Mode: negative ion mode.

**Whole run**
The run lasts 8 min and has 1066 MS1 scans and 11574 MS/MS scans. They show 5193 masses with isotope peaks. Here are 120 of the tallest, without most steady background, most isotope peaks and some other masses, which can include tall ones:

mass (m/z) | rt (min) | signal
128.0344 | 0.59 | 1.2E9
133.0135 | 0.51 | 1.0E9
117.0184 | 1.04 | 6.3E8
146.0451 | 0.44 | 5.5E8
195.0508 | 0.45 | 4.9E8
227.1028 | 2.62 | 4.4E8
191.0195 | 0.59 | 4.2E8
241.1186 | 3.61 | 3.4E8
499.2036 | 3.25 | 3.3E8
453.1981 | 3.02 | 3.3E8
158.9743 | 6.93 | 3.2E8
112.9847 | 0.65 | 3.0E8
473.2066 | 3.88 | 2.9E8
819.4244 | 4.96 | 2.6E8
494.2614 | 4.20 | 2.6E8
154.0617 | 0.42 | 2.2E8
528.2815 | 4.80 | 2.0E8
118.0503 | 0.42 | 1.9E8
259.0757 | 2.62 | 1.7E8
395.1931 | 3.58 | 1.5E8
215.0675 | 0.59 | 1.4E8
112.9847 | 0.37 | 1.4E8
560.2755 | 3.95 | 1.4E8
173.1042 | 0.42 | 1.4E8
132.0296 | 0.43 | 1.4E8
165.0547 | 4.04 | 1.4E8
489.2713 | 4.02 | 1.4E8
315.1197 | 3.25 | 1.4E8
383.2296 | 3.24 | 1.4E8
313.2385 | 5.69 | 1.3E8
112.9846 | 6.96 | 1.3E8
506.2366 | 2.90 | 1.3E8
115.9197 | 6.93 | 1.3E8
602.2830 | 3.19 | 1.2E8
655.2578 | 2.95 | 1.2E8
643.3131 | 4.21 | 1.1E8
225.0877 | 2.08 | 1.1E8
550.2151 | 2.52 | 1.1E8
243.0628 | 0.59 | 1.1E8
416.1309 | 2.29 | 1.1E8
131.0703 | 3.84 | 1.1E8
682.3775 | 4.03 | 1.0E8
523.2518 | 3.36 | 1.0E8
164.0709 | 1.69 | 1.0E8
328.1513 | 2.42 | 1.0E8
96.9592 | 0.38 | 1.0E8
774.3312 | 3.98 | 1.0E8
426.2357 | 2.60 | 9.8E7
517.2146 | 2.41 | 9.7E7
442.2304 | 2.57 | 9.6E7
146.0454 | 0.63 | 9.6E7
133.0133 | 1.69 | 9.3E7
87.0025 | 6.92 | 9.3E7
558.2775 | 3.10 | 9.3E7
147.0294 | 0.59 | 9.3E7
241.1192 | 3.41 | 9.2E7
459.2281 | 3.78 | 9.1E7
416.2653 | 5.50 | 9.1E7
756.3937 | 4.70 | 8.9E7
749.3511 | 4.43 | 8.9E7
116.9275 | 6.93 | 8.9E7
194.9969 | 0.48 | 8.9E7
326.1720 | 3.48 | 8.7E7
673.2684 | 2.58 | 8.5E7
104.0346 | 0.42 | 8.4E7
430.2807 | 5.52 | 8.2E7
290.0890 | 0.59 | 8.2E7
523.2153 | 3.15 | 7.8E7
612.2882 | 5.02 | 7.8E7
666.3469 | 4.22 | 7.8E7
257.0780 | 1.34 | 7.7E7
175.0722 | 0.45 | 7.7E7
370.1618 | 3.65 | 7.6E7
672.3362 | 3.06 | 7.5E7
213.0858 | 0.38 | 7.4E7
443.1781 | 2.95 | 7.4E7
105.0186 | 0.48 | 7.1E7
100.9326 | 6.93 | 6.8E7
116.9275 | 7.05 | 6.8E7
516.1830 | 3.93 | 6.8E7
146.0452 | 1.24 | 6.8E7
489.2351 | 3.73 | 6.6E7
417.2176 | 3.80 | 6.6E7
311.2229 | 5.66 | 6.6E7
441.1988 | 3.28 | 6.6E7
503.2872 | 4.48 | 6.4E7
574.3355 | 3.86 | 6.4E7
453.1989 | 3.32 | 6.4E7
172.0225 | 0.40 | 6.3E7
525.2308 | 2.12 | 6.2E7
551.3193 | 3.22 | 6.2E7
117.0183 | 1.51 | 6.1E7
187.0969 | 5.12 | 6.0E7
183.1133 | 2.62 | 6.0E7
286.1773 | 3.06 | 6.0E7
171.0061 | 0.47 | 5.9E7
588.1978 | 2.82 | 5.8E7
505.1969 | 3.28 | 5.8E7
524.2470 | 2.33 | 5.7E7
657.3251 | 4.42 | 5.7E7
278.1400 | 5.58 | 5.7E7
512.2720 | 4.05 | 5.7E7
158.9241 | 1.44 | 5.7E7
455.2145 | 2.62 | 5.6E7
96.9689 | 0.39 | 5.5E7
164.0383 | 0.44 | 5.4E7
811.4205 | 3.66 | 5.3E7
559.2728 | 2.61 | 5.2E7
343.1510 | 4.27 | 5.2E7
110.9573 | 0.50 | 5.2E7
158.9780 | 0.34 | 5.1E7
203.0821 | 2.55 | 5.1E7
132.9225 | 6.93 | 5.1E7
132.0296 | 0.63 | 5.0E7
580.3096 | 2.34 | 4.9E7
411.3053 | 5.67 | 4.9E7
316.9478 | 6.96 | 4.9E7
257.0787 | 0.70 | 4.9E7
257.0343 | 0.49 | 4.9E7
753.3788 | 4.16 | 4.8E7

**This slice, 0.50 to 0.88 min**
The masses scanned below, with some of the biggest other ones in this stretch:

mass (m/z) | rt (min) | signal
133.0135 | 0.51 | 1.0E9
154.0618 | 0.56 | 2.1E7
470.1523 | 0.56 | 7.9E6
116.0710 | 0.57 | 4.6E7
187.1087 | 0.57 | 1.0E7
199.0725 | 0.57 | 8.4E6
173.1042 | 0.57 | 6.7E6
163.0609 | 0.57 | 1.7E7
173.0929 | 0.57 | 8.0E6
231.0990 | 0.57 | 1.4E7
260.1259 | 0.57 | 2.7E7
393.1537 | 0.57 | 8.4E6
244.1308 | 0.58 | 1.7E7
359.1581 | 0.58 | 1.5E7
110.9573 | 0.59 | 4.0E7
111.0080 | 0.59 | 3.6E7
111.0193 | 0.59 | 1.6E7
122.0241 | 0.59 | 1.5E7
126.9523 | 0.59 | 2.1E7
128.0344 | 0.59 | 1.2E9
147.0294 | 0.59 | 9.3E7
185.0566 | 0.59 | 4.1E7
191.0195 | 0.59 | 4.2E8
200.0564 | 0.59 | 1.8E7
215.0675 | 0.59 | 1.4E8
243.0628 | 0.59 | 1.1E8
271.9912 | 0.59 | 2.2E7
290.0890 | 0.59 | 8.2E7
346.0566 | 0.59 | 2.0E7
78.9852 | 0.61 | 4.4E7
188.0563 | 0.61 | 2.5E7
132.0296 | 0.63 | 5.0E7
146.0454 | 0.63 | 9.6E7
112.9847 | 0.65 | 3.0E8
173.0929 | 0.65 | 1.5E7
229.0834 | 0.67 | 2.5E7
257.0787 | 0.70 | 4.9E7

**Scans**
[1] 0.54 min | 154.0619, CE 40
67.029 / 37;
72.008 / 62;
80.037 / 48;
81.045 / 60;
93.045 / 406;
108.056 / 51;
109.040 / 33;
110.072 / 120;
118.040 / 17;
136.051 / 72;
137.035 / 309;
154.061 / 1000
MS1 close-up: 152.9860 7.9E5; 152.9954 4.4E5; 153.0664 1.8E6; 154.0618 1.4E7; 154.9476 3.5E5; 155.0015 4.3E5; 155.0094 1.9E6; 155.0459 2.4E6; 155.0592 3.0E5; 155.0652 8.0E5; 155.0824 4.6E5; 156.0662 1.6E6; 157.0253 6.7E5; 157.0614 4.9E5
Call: Putatively histidine (C6H9N3O2, [M-H]-): NC(Cc1c[nH]cn1)C(=O)O.
Peaks:
- 154.061: precursor
- 137.035: C6H5N2O2- loss of NH3
- 136.051: C6H6N3O- loss of H2O
- 118.040: C6H4N3- loss of 2 H2O
- 110.072: C5H8N3- loss of CO2
- 109.040: C5H5N2O- loss of CH3NO
- 108.056: C5H6N3- loss of CH2O2
- 93.045: C5H5N2- loss of CH3NO2
- 81.045: C4H5N2- (*Cc1c[nH]cn1)
- 72.008: C2H2NO2- loss of C4H6N2
- 67.029: C3H3N2- loss of C3H5NO2

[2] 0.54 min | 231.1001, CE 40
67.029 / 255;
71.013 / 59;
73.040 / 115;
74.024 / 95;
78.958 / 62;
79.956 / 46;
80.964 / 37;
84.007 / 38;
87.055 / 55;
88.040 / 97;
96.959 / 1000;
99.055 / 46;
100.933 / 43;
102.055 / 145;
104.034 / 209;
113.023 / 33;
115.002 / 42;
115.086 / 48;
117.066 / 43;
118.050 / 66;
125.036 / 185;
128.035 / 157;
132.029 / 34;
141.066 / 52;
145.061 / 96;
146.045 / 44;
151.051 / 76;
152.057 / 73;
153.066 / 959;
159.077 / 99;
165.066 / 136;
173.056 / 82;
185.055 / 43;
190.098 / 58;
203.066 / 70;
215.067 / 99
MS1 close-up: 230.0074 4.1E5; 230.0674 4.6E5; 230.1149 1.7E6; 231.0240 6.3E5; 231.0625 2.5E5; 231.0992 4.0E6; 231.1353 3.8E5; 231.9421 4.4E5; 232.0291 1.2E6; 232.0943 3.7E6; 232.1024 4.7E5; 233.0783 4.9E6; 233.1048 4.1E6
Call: The ion is C9H15N2O5-. This scan alone may not settle the call.
Peaks:
- 215.067: C8H11N2O5- loss of CH4
- 203.066: C7H11N2O5- loss of C2H4
- 185.055: C7H9N2O4- loss of C2H6O
- 173.056: C6H9N2O4- loss of C3H6O
- 165.066: C8H9N2O2-
- 159.077: C6H11N2O3- loss of C3H4O2
- 153.066: C7H9N2O2- loss of C2H6O3
- 151.051: C7H7N2O2-
- 146.045: C5H8NO4- loss of C4H7NO
- 145.061: C5H9N2O3- loss of C4H6O2
- 141.066: C6H9N2O2- loss of C3H6O3
- 128.035: C5H6NO3-
- 125.036: C5H5N2O2-
- 118.050: C4H8NO3-
- 117.066: C4H9N2O2-
- 115.086: C5H11N2O-
- 115.002: C4H3O4-
- 104.034: C3H6NO3-
- 102.055: C4H8NO2-
- 99.055: C4H7N2O-
- 88.040: C3H6NO2-
- 87.055: C3H7N2O-
- 74.024: C2H4NO2-
- 73.040: C2H5N2O-
- 71.013: C3H3O2-
- 67.029: C3H3N2-

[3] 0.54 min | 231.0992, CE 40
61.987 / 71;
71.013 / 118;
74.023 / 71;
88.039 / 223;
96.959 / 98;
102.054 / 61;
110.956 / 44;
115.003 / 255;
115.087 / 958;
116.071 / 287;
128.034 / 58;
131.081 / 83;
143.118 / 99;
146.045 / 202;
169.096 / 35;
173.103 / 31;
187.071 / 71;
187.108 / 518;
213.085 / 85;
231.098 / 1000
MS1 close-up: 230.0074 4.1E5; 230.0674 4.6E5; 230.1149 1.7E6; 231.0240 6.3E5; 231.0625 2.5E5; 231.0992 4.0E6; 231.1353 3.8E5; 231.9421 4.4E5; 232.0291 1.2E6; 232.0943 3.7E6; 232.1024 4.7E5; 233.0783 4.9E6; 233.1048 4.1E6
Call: The ion is C9H15N2O5-.
Peaks:
- 231.098: precursor
- 213.085: C9H13N2O4- loss of H2O
- 187.108: C8H15N2O3- loss of CO2
- 187.071: C7H11N2O4- loss of C2H4O
- 146.045: C5H8NO4- loss of C4H7NO
- 143.118: C7H15N2O- loss of C2O4
- 131.081: C5H11N2O2-
- 128.034: C5H6NO3-
- 116.071: C5H10NO2-
- 115.087: C5H11N2O-
- 115.003: C4H3O4-
- 102.054: C4H8NO2-
- 88.039: C3H6NO2-
- 74.023: C2H4NO2-
- 71.013: C3H3O2-

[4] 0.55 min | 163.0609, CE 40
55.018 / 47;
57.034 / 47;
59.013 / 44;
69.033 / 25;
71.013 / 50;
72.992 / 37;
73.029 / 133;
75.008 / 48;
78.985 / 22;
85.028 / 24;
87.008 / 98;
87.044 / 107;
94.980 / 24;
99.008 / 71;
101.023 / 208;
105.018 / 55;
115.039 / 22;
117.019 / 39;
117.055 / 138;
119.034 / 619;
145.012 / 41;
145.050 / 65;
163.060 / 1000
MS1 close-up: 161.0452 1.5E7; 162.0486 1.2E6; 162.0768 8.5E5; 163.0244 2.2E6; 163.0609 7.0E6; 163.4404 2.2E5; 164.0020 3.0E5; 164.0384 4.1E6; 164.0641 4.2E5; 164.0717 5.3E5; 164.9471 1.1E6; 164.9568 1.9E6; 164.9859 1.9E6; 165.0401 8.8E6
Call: The ion is C6H11O5-.
Peaks:
- 163.060: precursor
- 145.050: C6H9O4- loss of H2O
- 119.034: C4H7O4- loss of C2H4O
- 117.055: C5H9O3- loss of CH2O2
- 117.019: C4H5O4- loss of C2H6O
- 105.018: C3H5O4- loss of C3H6O
- 101.023: C4H5O3- loss of C2H6O2
- 99.008: C4H3O3-
- 87.044: C4H7O2- loss of C2H4O3
- 87.008: C3H3O3- loss of C3H8O2
- 75.008: C2H3O3- loss of C4H8O2
- 73.029: C3H5O2- loss of C3H6O3
- 72.992: C2HO3- loss of C4H10O2
- 71.013: C3H3O2- loss of C3H8O3
- 69.033: C4H5O- loss of C2H6O4
- 59.013: C2H3O2-
- 57.034: C3H5O-
- 55.018: C3H3O-

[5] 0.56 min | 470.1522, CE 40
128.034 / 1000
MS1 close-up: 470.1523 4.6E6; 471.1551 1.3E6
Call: Ion formula probably C17H28NO14-.
Peaks:
- 128.034: C5H6NO3-
Ranked candidates for C17H29NO14 [M-H]-:
- NC(CCC(=O)OCC1OC(OC2C(CO)OC(O)C(O)C2O)C(O)C(O)C1O)C(=O)O, p=26%
- NC(CCC(=O)OCC1OC(OC2(CO)OC(CO)C(O)C2O)C(O)C(O)C1O)C(=O)O, p=4%
- other, p=70%

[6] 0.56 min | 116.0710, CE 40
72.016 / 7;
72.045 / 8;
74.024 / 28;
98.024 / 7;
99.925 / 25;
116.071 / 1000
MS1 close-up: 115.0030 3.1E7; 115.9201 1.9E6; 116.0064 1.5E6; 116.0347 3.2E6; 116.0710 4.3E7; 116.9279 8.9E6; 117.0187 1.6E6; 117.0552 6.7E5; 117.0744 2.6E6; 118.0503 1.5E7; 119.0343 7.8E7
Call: Ion C5H10NO2-, likely [M-H]- of C5H11NO2; structure open.

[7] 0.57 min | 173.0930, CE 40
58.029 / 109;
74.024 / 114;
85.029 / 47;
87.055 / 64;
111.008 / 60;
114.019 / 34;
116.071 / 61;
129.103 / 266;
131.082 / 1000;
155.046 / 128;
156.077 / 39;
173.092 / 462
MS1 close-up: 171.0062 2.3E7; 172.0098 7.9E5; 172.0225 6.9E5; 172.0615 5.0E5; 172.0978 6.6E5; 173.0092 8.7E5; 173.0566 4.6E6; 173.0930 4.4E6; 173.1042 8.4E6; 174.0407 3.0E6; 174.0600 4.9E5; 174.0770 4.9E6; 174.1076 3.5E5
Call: Ion C7H13N2O3-, likely [M-H]- of C7H14N2O3; structure open.
Peaks:
- 173.092: precursor
- 131.082: C5H11N2O2- loss of C2H2O
- 129.103: C6H13N2O- loss of CO2
- 116.071: C5H10NO2- loss of C2H3NO
- 87.055: C3H7N2O- loss of C4H6O2
- 85.029: C4H5O2- loss of C3H8N2O
- 74.024: C2H4NO2- loss of C5H9NO
- 58.029: C2H4NO-
Ranked candidates for C7H14N2O3 [M-H]-:
- N-Alpha-Acetyl-Ornithine, CC(=O)NC(CCCN)C(=O)O, p=16%
- 2-(2-acetylhydrazinyl)-3-methylbutanoic acid, CC(=O)NNC(C(=O)O)C(C)C, p=11%
- Gly-Val, CC(C)C(NC(=O)CN)C(=O)O, p=4%
- other, p=69%

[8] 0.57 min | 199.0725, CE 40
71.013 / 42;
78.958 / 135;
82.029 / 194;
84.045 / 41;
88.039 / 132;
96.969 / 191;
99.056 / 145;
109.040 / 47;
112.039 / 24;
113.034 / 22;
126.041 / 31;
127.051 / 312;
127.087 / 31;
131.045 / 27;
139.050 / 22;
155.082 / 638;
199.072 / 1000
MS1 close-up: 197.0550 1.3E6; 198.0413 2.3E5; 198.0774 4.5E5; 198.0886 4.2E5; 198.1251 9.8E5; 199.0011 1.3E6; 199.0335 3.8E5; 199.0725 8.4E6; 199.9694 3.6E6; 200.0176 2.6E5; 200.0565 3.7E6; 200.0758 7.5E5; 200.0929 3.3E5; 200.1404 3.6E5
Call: The ion is C8H11N2O4-. May be an in-source fragment.
Peaks:
- 199.072: precursor
- 155.082: C7H11N2O2- loss of CO2
- 131.045: C4H7N2O3- loss of C4H4O
- 127.087: C6H11N2O- loss of C2O3
- 127.051: C5H7N2O2- loss of C3H4O2
- 109.040: C5H5N2O- loss of C3H6O3
- 99.056: C4H7N2O-
- 88.039: C3H6NO2-
- 84.045: C4H6NO-
- 82.029: C4H4NO-
- 71.013: C3H3O2-

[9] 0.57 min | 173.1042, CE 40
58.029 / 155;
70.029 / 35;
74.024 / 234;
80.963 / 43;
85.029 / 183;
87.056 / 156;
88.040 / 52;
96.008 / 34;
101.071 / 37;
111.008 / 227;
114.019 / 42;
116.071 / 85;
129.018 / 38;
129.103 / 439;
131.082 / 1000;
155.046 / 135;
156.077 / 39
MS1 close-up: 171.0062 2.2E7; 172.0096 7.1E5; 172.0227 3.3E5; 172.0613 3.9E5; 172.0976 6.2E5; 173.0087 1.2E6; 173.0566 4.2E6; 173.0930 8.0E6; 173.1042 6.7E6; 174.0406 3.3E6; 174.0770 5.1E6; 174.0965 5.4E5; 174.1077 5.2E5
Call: Ion C6H13N4O2-, likely [M-H]- of C6H14N4O2; structure open.
Peaks:
- 131.082: C5H11N2O2- loss of CH2N2
- 116.071: C5H10NO2- loss of CH3N3
- 88.040: C3H6NO2- loss of C3H7N3
- 87.056: C3H7N2O- loss of C3H6N2O
- 85.029: C4H5O2- loss of C2H8N4
- 74.024: C2H4NO2- loss of C4H9N3
- 58.029: C2H4NO-
Ranked candidates for C6H14N4O2 [M-H]-:
- Arginine, NC(N)=NCCCC(N)C(=O)O, p=45%
- other, p=55%

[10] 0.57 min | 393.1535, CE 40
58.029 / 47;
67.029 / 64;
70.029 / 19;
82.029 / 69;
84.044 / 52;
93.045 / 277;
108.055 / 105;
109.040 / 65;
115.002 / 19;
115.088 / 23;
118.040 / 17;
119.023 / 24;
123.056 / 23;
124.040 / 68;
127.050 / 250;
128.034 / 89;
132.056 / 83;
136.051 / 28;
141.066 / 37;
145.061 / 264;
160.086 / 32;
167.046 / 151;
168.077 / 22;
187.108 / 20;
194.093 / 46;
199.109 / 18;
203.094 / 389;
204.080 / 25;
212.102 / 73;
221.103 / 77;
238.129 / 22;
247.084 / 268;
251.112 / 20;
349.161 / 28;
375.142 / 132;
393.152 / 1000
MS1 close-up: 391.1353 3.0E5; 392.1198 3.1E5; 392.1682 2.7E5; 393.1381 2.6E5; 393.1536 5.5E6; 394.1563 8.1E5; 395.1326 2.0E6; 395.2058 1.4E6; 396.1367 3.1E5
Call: Ranked ion formulas (unconfirmed): C14H26N4O7P- 0.67; C21H21N4O4- 0.09. If right, neutral C14H27N4O7P, [M-H]-. If C14H26N4O7P-: peaks explained: 375.142 C14H24N4O6P-, 349.161 C13H26N4O5P-, 212.102 C9H14N3O3-, 187.108 C8H15N2O3-, 160.086 C9H10N3-, 145.061 C5H9N2O3-, 141.066 C6H9N2O2-, 128.034 C5H6NO3-, 127.050 C5H7N2O2-, 124.040 C6H6NO2-, 118.040 C6H4N3-, 115.088 C5H11N2O-, 115.002 C4H3O4-, 109.040 C5H5N2O-, 108.055 C5H6N3-, 93.045 C5H5N2-, 84.044 C4H6NO-, 82.029 C4H4NO-, 70.029 C3H4NO-, 67.029 C3H3N2-, 58.029 C2H4NO-. Losses from the precursor: H2O to 375.142.

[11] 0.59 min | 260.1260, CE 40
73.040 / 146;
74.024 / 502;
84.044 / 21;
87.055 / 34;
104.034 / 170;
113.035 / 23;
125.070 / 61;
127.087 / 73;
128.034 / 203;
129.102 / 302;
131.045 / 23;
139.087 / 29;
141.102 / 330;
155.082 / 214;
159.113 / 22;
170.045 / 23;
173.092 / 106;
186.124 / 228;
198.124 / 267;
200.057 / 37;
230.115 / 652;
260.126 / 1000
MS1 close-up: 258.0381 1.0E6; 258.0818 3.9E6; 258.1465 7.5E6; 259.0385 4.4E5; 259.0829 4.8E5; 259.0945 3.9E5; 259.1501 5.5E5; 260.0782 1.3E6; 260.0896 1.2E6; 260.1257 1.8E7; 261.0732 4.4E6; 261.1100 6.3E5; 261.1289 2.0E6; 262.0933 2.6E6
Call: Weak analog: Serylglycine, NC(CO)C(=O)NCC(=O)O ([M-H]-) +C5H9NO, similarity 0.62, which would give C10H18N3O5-. Ranked ion formulas (unconfirmed): C10H18N3O5- 0.75. If right, neutral C10H19N3O5, [M-H]-. If C10H18N3O5-: fragments: 230.115 C9H16N3O4-, 198.124 C9H16N3O2-, 186.124 C8H16N3O2-, 173.092 C7H13N2O3-, 155.082 C7H11N2O2-, 141.102 C7H13N2O-, 139.087 C7H11N2O-, 129.102 C6H13N2O-, 128.034 C5H6NO3-, 127.087 C6H11N2O-, 125.070 C6H9N2O-, 104.034 C3H6NO3-, 87.055 C3H7N2O-, 74.024 C2H4NO2-, 73.040 C2H5N2O-. Losses from the precursor: CH2O to 230.115, C2H2O3 to 186.124.

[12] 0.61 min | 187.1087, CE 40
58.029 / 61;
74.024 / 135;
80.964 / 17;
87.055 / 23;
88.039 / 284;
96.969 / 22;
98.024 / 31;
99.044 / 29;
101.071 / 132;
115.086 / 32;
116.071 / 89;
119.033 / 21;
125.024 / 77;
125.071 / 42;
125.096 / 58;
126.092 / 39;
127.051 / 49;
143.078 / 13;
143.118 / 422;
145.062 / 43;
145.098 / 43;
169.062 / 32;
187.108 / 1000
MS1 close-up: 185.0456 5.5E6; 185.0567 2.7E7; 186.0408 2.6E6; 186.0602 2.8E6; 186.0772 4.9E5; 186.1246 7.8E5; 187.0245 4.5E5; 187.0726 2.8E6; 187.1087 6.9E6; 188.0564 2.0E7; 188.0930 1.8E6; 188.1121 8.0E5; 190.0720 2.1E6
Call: Ion C8H15N2O3-, likely [M-H]- of C8H16N2O3; structure open.
Peaks:
- 187.108: precursor
- 145.098: C6H13N2O2- loss of C2H2O
- 145.062: C5H9N2O3- loss of C3H6
- 143.118: C7H15N2O- loss of CO2
- 127.051: C5H7N2O2- loss of C3H8O
- 126.092: C7H12NO- loss of CH3NO2
- 125.071: C6H9N2O- loss of C2H6O2
- 116.071: C5H10NO2- loss of C3H5NO
- 115.086: C5H11N2O- loss of C3H4O2
- 101.071: C4H9N2O- loss of C4H6O2
- 99.044: C5H7O2- loss of C3H8N2O
- 98.024: C4H4NO2- loss of C4H11NO
- 88.039: C3H6NO2- loss of C5H9NO
- 87.055: C3H7N2O-
- 74.024: C2H4NO2-
- 58.029: C2H4NO-

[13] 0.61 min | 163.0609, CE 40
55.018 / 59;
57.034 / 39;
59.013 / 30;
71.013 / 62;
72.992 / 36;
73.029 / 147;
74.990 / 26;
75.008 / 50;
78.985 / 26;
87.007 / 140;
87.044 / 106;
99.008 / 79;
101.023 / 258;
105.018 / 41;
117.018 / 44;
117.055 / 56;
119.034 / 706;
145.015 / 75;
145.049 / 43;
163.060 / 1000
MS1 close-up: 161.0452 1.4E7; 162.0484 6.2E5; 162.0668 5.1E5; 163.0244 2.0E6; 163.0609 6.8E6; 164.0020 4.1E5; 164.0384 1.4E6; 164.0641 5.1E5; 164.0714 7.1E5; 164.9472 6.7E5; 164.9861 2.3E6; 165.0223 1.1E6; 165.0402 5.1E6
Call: The ion is C6H11O5-.
Peaks:
- 163.060: precursor
- 145.049: C6H9O4- loss of H2O
- 119.034: C4H7O4- loss of C2H4O
- 117.055: C5H9O3- loss of CH2O2
- 117.018: C4H5O4- loss of C2H6O
- 105.018: C3H5O4- loss of C3H6O
- 101.023: C4H5O3- loss of C2H6O2
- 99.008: C4H3O3-
- 87.044: C4H7O2- loss of C2H4O3
- 87.007: C3H3O3- loss of C3H8O2
- 75.008: C2H3O3- loss of C4H8O2
- 73.029: C3H5O2- loss of C3H6O3
- 72.992: C2HO3- loss of C4H10O2
- 71.013: C3H3O2- loss of C3H8O3
- 59.013: C2H3O2-
- 57.034: C3H5O-
- 55.018: C3H3O-

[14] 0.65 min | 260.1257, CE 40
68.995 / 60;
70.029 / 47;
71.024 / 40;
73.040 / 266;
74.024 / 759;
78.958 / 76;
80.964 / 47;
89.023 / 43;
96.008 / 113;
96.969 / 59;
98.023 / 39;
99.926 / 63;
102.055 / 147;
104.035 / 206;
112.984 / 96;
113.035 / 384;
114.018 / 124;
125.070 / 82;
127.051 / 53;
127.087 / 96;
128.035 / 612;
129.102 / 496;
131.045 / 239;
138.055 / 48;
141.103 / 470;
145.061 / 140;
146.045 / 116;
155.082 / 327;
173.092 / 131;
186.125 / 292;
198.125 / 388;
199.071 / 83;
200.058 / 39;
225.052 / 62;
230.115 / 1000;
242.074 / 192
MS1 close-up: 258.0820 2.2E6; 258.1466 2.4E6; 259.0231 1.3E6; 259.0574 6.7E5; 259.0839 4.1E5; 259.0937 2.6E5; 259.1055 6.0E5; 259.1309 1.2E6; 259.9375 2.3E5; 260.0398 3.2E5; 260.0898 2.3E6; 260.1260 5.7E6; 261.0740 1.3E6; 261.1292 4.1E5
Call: Losses from the precursor: CH2O to 230.115, C2H2O3 to 186.125. Small ions: 141.103 C7H13N2O-, 114.018 C4H4NO3-, 104.035 C3H6NO3-, 102.055 C4H8NO2-, 96.008 C4H2NO2-, 74.024 C2H4NO2-, 73.040 C2H5N2O-. Commonly read as 74.024 (glycinate), though other structures fit.

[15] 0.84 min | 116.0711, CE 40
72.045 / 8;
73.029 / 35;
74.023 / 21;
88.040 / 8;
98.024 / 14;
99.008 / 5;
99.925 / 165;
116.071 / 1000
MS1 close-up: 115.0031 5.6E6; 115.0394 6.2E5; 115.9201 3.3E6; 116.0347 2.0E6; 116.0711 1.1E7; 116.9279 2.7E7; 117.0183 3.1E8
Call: The ion is C5H10NO2-.

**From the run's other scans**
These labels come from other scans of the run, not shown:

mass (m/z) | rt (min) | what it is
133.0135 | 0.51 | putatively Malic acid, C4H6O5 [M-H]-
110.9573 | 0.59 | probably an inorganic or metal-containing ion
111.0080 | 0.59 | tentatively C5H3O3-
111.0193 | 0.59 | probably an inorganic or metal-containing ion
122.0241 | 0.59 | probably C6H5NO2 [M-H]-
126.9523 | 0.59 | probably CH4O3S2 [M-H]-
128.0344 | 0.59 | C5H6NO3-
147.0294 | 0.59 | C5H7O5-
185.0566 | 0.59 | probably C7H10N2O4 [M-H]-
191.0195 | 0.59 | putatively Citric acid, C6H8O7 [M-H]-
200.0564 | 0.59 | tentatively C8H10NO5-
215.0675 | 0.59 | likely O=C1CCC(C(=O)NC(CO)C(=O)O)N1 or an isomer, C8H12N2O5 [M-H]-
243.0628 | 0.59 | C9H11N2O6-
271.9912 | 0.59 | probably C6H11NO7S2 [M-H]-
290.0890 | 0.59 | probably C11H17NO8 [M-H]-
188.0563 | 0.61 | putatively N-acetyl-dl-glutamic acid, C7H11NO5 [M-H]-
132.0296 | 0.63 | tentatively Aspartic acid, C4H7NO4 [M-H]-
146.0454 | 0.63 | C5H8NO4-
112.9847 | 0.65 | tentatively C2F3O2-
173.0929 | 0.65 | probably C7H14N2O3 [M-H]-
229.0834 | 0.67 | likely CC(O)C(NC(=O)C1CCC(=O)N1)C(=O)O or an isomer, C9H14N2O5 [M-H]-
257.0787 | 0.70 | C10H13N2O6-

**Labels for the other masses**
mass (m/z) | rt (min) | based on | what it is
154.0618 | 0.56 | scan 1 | putatively histidine, C6H9N3O2 [M-H]-
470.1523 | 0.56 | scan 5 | tentatively C17H28NO14-
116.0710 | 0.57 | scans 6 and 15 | probably C5H11NO2 [M-H]-
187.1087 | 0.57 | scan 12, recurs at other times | probably C8H16N2O3 [M-H]- (perhaps background, or a peak's tail)
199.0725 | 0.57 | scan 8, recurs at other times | C8H11N2O4- (perhaps background, or a peak's tail)
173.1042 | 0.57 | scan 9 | probably C6H14N4O2 [M-H]-
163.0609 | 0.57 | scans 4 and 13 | C6H11O5-
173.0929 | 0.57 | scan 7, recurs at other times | probably C7H14N2O3 [M-H]- (perhaps background, or a peak's tail)
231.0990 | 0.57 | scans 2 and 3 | probably C9H15N2O5-
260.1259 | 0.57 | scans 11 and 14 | unassigned
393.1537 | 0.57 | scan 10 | unassigned
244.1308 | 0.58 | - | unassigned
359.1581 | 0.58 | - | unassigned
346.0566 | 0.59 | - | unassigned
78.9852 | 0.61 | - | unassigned